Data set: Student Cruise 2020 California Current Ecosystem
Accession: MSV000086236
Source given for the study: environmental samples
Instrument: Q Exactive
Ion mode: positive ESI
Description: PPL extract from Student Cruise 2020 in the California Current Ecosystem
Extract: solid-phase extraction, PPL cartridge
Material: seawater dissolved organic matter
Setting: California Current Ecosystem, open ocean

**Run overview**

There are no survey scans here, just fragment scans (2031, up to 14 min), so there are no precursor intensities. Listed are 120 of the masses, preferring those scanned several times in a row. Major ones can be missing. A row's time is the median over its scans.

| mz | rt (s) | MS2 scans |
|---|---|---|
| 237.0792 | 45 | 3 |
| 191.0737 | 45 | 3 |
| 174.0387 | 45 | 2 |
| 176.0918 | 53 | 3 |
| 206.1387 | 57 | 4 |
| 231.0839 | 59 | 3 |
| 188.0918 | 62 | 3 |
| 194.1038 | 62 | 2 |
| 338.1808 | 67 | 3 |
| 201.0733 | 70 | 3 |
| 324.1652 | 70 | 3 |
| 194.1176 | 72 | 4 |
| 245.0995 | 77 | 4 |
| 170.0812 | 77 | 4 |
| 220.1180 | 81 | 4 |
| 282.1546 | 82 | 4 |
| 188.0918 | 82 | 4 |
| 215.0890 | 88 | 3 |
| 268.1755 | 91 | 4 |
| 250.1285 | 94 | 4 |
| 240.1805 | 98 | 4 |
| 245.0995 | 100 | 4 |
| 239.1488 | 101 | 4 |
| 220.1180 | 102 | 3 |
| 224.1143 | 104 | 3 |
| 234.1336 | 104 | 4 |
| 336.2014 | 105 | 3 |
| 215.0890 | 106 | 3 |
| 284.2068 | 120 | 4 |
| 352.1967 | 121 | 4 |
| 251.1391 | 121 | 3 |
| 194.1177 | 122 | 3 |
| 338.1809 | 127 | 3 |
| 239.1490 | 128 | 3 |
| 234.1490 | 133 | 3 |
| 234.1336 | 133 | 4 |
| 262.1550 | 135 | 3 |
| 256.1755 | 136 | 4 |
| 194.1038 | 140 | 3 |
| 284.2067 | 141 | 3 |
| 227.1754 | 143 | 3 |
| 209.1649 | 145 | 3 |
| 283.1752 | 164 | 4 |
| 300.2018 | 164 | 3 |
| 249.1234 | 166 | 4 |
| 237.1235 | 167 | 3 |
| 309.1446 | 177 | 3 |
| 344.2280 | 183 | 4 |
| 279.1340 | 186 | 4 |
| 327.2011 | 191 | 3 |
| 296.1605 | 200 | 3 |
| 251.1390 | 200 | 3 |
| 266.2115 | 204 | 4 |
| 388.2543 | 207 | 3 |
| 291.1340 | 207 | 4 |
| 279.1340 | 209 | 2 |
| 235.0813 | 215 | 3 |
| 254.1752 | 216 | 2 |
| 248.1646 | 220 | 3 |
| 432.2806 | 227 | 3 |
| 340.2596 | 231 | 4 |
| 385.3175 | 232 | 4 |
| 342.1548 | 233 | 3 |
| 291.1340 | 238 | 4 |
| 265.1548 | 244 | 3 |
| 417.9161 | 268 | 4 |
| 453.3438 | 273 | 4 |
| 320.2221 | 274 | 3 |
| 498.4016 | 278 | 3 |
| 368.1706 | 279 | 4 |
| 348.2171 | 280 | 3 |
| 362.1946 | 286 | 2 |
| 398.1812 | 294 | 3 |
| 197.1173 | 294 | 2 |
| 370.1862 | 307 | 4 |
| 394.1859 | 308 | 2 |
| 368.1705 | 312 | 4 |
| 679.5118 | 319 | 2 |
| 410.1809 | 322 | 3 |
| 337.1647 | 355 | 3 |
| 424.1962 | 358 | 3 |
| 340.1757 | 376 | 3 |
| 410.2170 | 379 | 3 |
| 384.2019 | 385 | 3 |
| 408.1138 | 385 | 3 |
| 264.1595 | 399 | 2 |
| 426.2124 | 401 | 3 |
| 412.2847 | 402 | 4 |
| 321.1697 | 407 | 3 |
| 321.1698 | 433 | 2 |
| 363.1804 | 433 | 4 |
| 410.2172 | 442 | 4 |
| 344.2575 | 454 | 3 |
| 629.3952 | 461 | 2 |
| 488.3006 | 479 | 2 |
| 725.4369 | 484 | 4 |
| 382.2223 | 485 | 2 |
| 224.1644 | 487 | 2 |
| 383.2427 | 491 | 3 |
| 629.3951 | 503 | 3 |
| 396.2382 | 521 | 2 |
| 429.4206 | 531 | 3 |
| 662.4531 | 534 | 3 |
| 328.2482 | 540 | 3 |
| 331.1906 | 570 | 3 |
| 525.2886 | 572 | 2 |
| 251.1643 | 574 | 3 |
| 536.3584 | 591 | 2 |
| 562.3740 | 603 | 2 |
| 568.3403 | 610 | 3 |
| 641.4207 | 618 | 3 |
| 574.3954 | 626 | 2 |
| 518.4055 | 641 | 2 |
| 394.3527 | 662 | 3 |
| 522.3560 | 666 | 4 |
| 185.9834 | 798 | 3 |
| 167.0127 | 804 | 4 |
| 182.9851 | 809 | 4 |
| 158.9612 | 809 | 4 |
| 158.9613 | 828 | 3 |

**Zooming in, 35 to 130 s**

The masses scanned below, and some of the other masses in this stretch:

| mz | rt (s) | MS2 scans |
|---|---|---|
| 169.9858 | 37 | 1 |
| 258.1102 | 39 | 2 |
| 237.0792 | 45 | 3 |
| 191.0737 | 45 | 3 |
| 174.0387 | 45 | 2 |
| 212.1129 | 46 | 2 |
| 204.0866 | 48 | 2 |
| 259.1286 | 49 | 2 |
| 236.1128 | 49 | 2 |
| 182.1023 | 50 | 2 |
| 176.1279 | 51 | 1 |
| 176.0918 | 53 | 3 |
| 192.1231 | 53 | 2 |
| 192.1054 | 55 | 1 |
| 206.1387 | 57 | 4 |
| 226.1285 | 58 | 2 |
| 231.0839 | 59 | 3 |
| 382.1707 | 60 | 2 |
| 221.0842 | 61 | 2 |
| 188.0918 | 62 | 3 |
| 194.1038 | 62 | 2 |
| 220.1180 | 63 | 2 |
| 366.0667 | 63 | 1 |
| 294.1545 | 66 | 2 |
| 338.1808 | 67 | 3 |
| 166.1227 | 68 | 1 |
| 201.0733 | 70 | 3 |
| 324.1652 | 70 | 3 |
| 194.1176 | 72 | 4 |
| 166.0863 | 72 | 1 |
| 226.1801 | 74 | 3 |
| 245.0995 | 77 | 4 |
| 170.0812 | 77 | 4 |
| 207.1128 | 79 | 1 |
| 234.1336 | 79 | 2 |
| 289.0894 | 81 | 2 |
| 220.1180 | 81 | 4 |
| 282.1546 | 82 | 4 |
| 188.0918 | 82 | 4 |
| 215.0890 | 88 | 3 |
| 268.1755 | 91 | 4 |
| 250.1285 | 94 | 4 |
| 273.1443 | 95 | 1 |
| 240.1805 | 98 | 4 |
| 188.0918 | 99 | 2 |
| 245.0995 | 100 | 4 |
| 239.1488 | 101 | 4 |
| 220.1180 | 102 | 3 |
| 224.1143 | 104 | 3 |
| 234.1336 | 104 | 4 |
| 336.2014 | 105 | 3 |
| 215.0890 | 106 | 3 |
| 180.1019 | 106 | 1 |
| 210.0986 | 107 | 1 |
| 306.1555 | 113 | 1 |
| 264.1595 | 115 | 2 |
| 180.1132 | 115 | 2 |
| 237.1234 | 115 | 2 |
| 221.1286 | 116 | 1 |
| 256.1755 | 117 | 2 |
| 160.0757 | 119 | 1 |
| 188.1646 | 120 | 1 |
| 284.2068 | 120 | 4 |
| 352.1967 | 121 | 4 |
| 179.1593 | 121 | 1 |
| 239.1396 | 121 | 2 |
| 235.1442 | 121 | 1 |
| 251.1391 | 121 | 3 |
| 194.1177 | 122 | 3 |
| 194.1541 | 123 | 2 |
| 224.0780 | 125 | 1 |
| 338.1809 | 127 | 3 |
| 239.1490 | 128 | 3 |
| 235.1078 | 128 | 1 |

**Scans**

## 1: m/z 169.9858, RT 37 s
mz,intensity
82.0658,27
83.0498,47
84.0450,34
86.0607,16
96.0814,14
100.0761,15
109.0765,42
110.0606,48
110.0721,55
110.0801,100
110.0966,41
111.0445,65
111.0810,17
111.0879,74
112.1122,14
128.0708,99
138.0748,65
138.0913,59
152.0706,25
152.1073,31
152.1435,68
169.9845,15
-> Unassigned.

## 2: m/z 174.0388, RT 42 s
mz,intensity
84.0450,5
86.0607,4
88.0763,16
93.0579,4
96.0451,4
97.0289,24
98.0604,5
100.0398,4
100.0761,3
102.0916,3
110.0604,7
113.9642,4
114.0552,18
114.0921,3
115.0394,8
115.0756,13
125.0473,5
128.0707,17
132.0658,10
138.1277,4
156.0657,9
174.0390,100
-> Composition C5H5N5NaO+; not identified further. This ion alone may not settle the call.

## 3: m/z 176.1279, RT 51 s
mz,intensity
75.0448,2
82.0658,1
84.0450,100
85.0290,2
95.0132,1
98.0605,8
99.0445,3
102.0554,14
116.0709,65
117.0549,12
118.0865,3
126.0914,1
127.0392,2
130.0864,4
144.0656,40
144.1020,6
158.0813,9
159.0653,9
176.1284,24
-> Ion C8H18NO3+, likely [M+H]+ of C8H17NO3; structure open.
Fragment ions:
  m/z 84.0450 C4H6NO+
  m/z 98.0605 C5H8NO+
  m/z 102.0554 C4H8NO2+ loss of C4H10O
  m/z 116.0709 C5H10NO2+ loss of C3H8O
  m/z 117.0549 C5H9O3+ loss of C3H9N
  m/z 144.1020 C7H14NO2+ loss of CH4O
  m/z 176.1284 precursor

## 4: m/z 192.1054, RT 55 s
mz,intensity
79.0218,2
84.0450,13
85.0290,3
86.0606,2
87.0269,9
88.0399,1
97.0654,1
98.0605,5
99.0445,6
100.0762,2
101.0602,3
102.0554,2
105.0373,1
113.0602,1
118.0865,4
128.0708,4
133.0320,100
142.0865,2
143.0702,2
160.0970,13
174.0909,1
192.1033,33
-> Ion formula probably C8H18NO2S+.
Fragment ions:
  m/z 84.0450 C4H6NO+
  m/z 87.0269 C4H7S+
  m/z 98.0605 C5H8NO+
  m/z 99.0445 C5H7O2+
  m/z 118.0865 C5H12NO2+ loss of C3H6S
  m/z 133.0320 C5H9O2S+ loss of C3H9N

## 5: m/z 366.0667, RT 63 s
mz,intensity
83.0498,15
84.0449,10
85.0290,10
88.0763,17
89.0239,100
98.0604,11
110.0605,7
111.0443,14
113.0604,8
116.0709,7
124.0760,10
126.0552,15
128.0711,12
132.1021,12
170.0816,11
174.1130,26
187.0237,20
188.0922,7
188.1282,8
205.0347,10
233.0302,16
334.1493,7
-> Ion formula probably C12H16NO12+.
Fragment ions:
  m/z 83.0498 C5H7O+
  m/z 84.0449 C4H6NO+
  m/z 85.0290 C4H5O2+
  m/z 88.0763 C4H10NO+
  m/z 89.0239 C3H5O3+
  m/z 98.0604 C5H8NO+
  m/z 110.0605 C6H8NO+
  m/z 111.0443 C6H7O2+
  m/z 113.0604 C6H9O2+
  m/z 116.0709 C5H10NO2+
  m/z 124.0760 C7H10NO+
  m/z 126.0552 C6H8NO2+
  m/z 128.0711 C6H10NO2+
  m/z 170.0816 C8H12NO3+
  m/z 187.0237 C7H7O6+
  m/z 188.0922 C8H14NO4+
  m/z 205.0347 C7H9O7+
  m/z 233.0302 C8H9O8+

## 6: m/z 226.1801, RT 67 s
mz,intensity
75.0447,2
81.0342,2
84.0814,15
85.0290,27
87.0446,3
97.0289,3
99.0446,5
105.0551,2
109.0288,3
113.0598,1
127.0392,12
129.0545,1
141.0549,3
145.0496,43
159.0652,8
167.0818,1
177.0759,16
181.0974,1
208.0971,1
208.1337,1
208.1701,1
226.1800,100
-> Small ions: 99.0446 C5H7O2+, 97.0289 C5H5O2+, 87.0446 C4H7O2+, 85.0290 C4H5O2+, 84.0814 C5H10N+, 81.0342 C5H5O+.

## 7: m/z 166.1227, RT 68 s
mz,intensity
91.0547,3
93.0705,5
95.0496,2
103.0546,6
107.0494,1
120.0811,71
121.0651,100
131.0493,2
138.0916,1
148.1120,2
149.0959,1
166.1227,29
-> Composition C10H16NO+; not identified further.
Fragment ions:
  m/z 93.0705 C7H9+ loss of C3H7NO
  m/z 103.0546 C8H7+
  m/z 120.0811 C8H10N+ loss of C2H6O
  m/z 121.0651 C8H9O+ loss of C2H7N
  m/z 166.1227 precursor

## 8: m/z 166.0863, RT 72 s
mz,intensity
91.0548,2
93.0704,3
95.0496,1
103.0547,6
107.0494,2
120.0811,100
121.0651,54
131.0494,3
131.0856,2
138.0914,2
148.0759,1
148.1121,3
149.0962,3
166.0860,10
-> Tentatively Phenylalanine, NC(Cc1ccccc1)C(=O)O (C9H11NO2, [M+H]+).
Chance of each structure for C9H11NO2 [M+H]+:
  Phenylalanine, NC(Cc1ccccc1)C(=O)O (0.50)
  something else (0.50)
Fragment ions:
  m/z 103.0547 C8H7+ loss of CH5NO2
  m/z 120.0811 C8H10N+ loss of CH2O2
  m/z 121.0651 C8H9O+ loss of CH3NO
  m/z 166.0860 precursor

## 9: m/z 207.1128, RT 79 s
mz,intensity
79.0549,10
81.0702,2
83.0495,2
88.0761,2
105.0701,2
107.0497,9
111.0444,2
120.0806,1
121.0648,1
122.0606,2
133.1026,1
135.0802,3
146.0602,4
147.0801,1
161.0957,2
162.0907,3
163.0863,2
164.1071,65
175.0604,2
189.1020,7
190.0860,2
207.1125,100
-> Composition C11H15N2O2+; not identified further.
Fragment ions:
  m/z 79.0549 C6H7+
  m/z 107.0497 C7H7O+
  m/z 146.0602 C9H8NO+ loss of C2H7NO
  m/z 164.1071 C10H14NO+ loss of HNCO
  m/z 189.1020 C11H13N2O+ loss of H2O
  m/z 207.1125 precursor

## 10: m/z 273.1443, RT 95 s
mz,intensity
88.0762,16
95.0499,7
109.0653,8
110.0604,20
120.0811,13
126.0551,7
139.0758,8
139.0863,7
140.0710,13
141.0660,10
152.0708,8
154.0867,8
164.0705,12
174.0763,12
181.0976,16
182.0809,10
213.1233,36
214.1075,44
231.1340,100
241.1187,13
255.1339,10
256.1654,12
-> Composition C12H21N2O5+; not identified further.
Fragment ions:
  m/z 88.0762 C4H10NO+
  m/z 95.0499 C6H7O+
  m/z 109.0653 C7H9O+
  m/z 110.0604 C6H8NO+
  m/z 120.0811 C8H10N+
  m/z 126.0551 C6H8NO2+
  m/z 139.0758 C8H11O2+
  m/z 139.0863 C7H11N2O+
  m/z 140.0710 C7H10NO2+
  m/z 141.0660 C6H9N2O2+
  m/z 152.0708 C8H10NO2+
  m/z 154.0867 C8H12NO2+
  m/z 164.0705 C9H10NO2+
  m/z 174.0763 C7H12NO4+ loss of C5H9NO
  m/z 181.0976 C9H13N2O2+ loss of C3H8O3
  m/z 182.0809 C9H12NO3+ loss of C3H9NO2
  m/z 213.1233 C10H17N2O3+ loss of C2H4O2
  m/z 214.1075 C10H16NO4+ loss of C2H5NO
  m/z 231.1340 C10H19N2O4+ loss of C2H2O
  m/z 241.1187 C11H17N2O4+ loss of CH4O
  m/z 255.1339 C12H19N2O4+ loss of H2O

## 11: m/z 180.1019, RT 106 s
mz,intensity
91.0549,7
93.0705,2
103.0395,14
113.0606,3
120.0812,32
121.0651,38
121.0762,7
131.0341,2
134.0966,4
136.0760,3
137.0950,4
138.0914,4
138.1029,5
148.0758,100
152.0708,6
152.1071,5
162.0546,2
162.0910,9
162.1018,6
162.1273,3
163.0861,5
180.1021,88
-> Composition C10H14NO2+; not identified further.
Fragment ions:
  m/z 91.0549 C7H7+ loss of C3H7NO2
  m/z 120.0812 C8H10N+ loss of C2H4O2
  m/z 121.0651 C8H9O+ loss of C2H5NO
  m/z 138.0914 C8H12NO+ loss of C2H2O
  m/z 148.0758 C9H10NO+ loss of CH4O
  m/z 152.0708 C8H10NO2+ loss of C2H4
  m/z 152.1071 C9H14NO+ loss of CO
  m/z 162.0910 C10H12NO+ loss of H2O
  m/z 180.1021 precursor

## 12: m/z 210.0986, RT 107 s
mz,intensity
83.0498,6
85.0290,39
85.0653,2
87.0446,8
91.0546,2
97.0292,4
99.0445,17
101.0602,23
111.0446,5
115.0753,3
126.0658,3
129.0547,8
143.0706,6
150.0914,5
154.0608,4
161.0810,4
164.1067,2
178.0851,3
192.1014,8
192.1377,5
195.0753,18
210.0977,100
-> Small ions: 143.0706 C7H11O3+, 115.0753 C6H11O2+, 101.0602 C5H9O2+, 91.0546 C7H7+, 87.0446 C4H7O2+.

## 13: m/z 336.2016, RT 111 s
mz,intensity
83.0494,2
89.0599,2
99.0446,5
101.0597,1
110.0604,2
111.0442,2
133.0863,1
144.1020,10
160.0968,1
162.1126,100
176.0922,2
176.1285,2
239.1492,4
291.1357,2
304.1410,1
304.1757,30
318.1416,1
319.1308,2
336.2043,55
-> Ion formula probably C15H30NO7+.
Fragment ions:
  m/z 99.0446 C5H7O2+
  m/z 144.1020 C7H14NO2+
  m/z 162.1126 C7H16NO3+
  m/z 304.1757 C14H26NO6+ loss of CH4O
  m/z 336.2043 precursor

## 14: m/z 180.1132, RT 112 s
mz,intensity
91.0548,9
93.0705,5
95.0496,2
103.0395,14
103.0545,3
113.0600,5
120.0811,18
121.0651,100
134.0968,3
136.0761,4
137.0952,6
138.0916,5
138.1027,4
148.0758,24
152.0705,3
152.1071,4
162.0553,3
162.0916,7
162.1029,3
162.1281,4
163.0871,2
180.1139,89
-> Ion C9H14N3O+, likely [M+H]+ of C9H13N3O; structure open.
Fragment ions:
  m/z 91.0548 C7H7+ loss of C2H7N3O
  m/z 93.0705 C7H9+ loss of C2H5N3O
  m/z 120.0811 C8H10N+ loss of CH4N2O
  m/z 121.0651 C8H9O+ loss of CH5N3
  m/z 138.0916 C8H12NO+ loss of CH2N2
  m/z 180.1139 precursor

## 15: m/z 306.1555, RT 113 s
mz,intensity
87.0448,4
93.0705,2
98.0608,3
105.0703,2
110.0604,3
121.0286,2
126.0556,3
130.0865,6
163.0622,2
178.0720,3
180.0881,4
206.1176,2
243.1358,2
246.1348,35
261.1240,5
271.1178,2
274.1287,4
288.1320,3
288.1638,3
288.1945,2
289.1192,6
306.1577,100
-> Losses from the precursor: C2H4O2 to 246.1348. Small ions: 130.0865 C6H12NO2+, 126.0556 C6H8NO2+, 110.0604 C6H8NO+, 105.0703 C8H9+, 98.0608 C5H8NO+, 93.0705 C7H9+, 87.0448 C4H7O2+. Tentative formulas, best first: C13H24NO7+ 0.23; C14H28NO2S2+ 0.13.

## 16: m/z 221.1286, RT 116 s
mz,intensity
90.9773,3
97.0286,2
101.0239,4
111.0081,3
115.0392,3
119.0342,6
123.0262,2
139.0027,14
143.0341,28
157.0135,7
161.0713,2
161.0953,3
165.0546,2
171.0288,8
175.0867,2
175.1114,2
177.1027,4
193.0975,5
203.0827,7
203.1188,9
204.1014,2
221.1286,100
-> Ion formula probably C12H17N2O2+.

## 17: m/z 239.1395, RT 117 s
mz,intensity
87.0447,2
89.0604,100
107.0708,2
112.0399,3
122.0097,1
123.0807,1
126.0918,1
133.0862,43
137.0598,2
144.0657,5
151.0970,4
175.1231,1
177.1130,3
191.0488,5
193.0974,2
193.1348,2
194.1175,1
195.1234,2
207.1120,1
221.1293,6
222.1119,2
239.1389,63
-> Ion C12H19N2O3+, likely [M+H]+ of C12H18N2O3; structure open.
Chance of each structure for C12H18N2O3 [M+H]+:
  Secobarbital, C=CCC1(C(C)CCC)C(O)=NC(=O)N=C1O (0.15)
  something else (0.85)
Fragment ions:
  m/z 144.0657 C6H10NO3+ loss of C6H9N
  m/z 221.1293 C12H17N2O2+ loss of H2O
  m/z 239.1389 precursor

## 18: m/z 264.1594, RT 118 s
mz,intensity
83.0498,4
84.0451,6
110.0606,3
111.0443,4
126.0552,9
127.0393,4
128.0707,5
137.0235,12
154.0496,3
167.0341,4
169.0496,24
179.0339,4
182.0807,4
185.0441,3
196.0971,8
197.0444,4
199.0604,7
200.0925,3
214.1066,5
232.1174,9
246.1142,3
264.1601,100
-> Ion formula probably C15H22NO3+.

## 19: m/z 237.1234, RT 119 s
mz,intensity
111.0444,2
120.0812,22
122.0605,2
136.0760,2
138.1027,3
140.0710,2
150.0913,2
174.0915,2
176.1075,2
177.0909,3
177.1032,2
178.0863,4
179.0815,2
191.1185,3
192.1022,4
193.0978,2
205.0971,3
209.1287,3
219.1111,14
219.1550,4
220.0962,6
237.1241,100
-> Ion C12H17N2O3+, likely [M+H]+ of C12H16N2O3; structure open.
Fragment ions:
  m/z 111.0444 C6H7O2+
  m/z 120.0812 C8H10N+
  m/z 122.0605 C7H8NO+
  m/z 136.0760 C8H10NO+
  m/z 140.0710 C7H10NO2+ loss of C5H7NO
  m/z 150.0913 C9H12NO+ loss of C3H5NO2
  m/z 174.0915 C11H12NO+ loss of CH5NO2
  m/z 176.1075 C11H14NO+ loss of CH3NO2
  m/z 177.0909 C11H13O2+ loss of CH4N2O
  m/z 177.1032 C10H13N2O+ loss of C2H4O2
  m/z 178.0863 C10H12NO2+ loss of C2H5NO
  m/z 179.0815 C9H11N2O2+ loss of C3H6O
  m/z 191.1185 C11H15N2O+ loss of CH2O2
  m/z 192.1022 C11H14NO2+ loss of CH3NO
  m/z 193.0978 C10H13N2O2+ loss of C2H4O
  m/z 205.0971 C11H13N2O2+ loss of CH4O
  m/z 209.1287 C11H17N2O2+ loss of CO
  m/z 237.1241 precursor

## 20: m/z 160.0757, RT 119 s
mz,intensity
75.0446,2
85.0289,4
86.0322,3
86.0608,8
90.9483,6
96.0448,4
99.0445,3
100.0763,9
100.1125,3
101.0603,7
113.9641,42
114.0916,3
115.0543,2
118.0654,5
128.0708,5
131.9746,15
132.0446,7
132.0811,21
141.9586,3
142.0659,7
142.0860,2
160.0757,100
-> Ion C10H10NO+, likely [M+H]+ of C10H9NO; structure open.

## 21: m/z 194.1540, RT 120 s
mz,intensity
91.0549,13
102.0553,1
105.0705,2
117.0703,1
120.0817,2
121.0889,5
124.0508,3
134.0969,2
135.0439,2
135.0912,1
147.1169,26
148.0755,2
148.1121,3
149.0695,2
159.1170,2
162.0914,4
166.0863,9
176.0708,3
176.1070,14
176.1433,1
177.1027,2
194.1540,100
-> Ion C12H20NO+, likely [M+H]+ of C12H19NO; structure open.
Fragment ions:
  m/z 91.0549 C7H7+
  m/z 105.0705 C8H9+ loss of C4H11NO
  m/z 120.0817 C8H10N+ loss of C4H10O
  m/z 121.0889 C8H11N+•
  m/z 134.0969 C9H12N+ loss of C3H8O
  m/z 147.1169 C11H15+ loss of CH5NO
  m/z 148.1121 C10H14N+ loss of C2H6O
  m/z 159.1170 C12H15+ loss of H2O + NH3
  m/z 176.1433 C12H18N+ loss of H2O
  m/z 194.1540 precursor

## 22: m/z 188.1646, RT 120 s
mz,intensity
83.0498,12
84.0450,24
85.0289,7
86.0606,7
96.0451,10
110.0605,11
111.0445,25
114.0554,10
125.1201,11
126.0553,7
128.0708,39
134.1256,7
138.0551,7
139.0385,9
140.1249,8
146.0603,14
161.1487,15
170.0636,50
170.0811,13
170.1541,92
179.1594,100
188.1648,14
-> Ion C10H22NO2+, likely [M+H]+ of C10H21NO2; structure open. Some main peaks are unassigned, so the spectrum may be mixed.

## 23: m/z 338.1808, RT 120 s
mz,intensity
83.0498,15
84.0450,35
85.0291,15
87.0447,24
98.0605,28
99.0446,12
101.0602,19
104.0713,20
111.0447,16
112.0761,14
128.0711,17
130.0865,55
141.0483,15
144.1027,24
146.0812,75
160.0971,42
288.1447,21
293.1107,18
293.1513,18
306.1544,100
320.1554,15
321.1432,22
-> Ion C14H28NO8+, likely [M+H]+ of C14H27NO8; structure open. Likely class: Organooxygen compounds.
Fragment ions:
  m/z 83.0498 C5H7O+
  m/z 84.0450 C4H6NO+
  m/z 85.0291 C4H5O2+
  m/z 87.0447 C4H7O2+
  m/z 98.0605 C5H8NO+
  m/z 99.0446 C5H7O2+
  m/z 101.0602 C5H9O2+
  m/z 104.0713 C4H10NO2+
  m/z 111.0447 C6H7O2+
  m/z 112.0761 C6H10NO+
  m/z 128.0711 C6H10NO2+
  m/z 130.0865 C6H12NO2+
  m/z 144.1027 C7H14NO2+
  m/z 146.0812 C6H12NO3+
  m/z 160.0971 C7H14NO3+
  m/z 288.1447 C13H22NO6+

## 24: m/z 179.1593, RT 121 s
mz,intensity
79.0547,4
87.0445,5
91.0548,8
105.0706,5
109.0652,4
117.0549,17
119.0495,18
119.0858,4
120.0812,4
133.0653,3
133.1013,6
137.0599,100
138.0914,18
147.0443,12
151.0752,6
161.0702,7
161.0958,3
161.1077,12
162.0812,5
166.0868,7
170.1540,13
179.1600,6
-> Unknown.

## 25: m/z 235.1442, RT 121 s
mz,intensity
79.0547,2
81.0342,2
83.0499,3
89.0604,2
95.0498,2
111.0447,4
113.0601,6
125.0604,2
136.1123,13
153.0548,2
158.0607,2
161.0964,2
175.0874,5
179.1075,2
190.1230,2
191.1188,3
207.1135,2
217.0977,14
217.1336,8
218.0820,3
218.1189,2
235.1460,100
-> Ion C13H19N2O2+, likely [M+H]+ of C13H18N2O2; structure open.
Fragment ions:
  m/z 79.0547 C6H7+
  m/z 81.0342 C5H5O+
  m/z 83.0499 C5H7O+
  m/z 95.0498 C6H7O+
  m/z 111.0447 C6H7O2+
  m/z 113.0601 C6H9O2+
  m/z 125.0604 C7H9O2+
  m/z 136.1123 C9H14N+ loss of C4H5NO2
  m/z 158.0607 C10H8NO+
  m/z 161.0964 C11H13O+ loss of C2H6N2O
  m/z 175.0874 C10H11N2O+ loss of C3H8O
  m/z 179.1075 C11H15O2+ loss of C2H4N2
  m/z 190.1230 C12H16NO+ loss of CH3NO
  m/z 191.1188 C11H15N2O+ loss of C2H4O
  m/z 207.1135 C11H15N2O2+ loss of C2H4
  m/z 217.1336 C13H17N2O+ loss of H2O
  m/z 218.1189 C13H16NO2+ loss of NH3
  m/z 235.1460 precursor

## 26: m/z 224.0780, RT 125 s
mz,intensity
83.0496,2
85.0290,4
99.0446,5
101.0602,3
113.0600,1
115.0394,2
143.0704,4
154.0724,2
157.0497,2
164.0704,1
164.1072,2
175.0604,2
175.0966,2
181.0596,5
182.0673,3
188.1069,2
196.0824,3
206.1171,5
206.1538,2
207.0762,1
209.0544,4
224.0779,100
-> Losses from the precursor: C2H2O to 182.0673. Small ions: 143.0704 C7H11O3+, 115.0394 C5H7O3+, 113.0600 C6H9O2+, 101.0602 C5H9O2+, 85.0290 C4H5O2+, 83.0496 C5H7O+.

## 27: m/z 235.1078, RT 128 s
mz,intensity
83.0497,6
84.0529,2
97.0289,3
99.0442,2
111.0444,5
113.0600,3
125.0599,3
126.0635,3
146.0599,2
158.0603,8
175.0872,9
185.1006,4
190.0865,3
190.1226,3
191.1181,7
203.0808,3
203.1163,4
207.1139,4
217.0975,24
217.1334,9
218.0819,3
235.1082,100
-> Ion C12H15N2O3+, likely [M+H]+ of C12H14N2O3; structure open.
Fragment ions:
  m/z 83.0497 C5H7O+
  m/z 97.0289 C5H5O2+
  m/z 99.0442 C5H7O2+
  m/z 111.0444 C6H7O2+
  m/z 113.0600 C6H9O2+
  m/z 125.0599 C7H9O2+
  m/z 146.0599 C9H8NO+ loss of C3H7NO2
  m/z 158.0603 C10H8NO+ loss of C2H7NO2
  m/z 175.0872 C10H11N2O+ loss of C2H4O2
  m/z 190.0865 C11H12NO2+ loss of CH3NO
  m/z 191.1181 C11H15N2O+ loss of CO2
  m/z 207.1139 C11H15N2O2+ loss of CO
  m/z 217.0975 C12H13N2O2+ loss of H2O
  m/z 218.0819 C12H12NO3+ loss of NH3
  m/z 235.1082 precursor

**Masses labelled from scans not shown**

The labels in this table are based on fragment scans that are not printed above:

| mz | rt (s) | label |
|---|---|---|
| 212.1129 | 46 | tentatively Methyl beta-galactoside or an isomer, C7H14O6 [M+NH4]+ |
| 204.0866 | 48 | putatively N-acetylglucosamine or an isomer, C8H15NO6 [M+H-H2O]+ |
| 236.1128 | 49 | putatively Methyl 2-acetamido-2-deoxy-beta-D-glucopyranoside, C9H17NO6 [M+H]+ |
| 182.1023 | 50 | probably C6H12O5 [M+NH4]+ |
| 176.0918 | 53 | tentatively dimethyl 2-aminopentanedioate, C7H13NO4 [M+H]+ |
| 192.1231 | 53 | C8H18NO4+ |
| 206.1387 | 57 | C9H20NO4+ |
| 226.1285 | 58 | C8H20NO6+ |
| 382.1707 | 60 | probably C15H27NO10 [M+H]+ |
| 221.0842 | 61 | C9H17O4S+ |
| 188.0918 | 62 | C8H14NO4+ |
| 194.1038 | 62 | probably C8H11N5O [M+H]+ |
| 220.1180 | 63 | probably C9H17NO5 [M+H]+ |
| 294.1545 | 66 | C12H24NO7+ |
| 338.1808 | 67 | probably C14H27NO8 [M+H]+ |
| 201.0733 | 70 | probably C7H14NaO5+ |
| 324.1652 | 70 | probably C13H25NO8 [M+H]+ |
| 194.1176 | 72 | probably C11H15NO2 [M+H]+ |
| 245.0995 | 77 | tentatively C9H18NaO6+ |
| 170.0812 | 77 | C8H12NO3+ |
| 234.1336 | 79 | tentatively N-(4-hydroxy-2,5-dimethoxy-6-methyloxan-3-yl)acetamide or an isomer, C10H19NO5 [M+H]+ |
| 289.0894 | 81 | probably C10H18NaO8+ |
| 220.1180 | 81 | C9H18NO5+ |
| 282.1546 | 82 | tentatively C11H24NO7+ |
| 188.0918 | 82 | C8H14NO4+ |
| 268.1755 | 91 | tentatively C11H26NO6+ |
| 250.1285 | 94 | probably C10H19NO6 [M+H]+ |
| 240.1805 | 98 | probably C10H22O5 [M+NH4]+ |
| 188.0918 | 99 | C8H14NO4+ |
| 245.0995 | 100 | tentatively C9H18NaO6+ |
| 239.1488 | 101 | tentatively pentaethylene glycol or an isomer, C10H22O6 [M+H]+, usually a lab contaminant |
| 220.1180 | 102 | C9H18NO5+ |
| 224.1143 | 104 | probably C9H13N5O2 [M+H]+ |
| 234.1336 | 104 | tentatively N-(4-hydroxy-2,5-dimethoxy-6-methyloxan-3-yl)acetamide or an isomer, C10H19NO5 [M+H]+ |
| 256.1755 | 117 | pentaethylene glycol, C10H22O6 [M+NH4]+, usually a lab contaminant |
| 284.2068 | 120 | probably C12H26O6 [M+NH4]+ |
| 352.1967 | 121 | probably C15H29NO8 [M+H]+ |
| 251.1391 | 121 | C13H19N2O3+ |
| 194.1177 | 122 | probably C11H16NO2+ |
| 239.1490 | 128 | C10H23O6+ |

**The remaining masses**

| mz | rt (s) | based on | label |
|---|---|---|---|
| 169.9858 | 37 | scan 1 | unknown |
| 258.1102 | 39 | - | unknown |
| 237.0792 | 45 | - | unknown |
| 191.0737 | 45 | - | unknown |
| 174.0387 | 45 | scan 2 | probably C5H5N5NaO+ |
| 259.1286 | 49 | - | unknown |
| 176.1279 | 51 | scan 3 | probably C8H17NO3 [M+H]+ |
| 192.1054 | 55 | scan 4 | tentatively C8H18NO2S+ |
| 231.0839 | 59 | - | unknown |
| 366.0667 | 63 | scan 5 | tentatively C12H16NO12+ |
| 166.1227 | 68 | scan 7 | C10H16NO+ |
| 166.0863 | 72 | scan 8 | tentatively Phenylalanine, C9H11NO2 [M+H]+ |
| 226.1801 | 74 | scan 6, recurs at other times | unknown (perhaps background, or a peak's tail) |
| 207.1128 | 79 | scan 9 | C11H15N2O2+ |
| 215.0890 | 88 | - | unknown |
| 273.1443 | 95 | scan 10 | C12H21N2O5+ |
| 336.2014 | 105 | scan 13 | tentatively C15H30NO7+ |
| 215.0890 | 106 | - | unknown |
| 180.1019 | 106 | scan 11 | C10H14NO2+ |
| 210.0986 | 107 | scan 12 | unknown |
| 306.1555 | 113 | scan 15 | unknown |
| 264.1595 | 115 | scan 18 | tentatively C15H22NO3+ |
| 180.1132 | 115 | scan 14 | probably C9H13N3O [M+H]+ |
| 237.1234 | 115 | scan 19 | probably C12H16N2O3 [M+H]+ |
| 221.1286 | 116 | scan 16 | tentatively C12H17N2O2+ |
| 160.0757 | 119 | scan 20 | probably C10H9NO [M+H]+ |
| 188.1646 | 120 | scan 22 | probably C10H21NO2 [M+H]+ (the spectrum may be mixed) |
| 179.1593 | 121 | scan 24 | unknown |
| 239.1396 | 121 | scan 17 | probably C12H18N2O3 [M+H]+ |
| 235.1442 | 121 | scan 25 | probably C13H18N2O2 [M+H]+ |
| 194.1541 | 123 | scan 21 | probably C12H19NO [M+H]+ |
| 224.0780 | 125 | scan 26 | unknown |
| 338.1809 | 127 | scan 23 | probably C14H27NO8 [M+H]+ |
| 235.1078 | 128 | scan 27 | probably C12H14N2O3 [M+H]+ |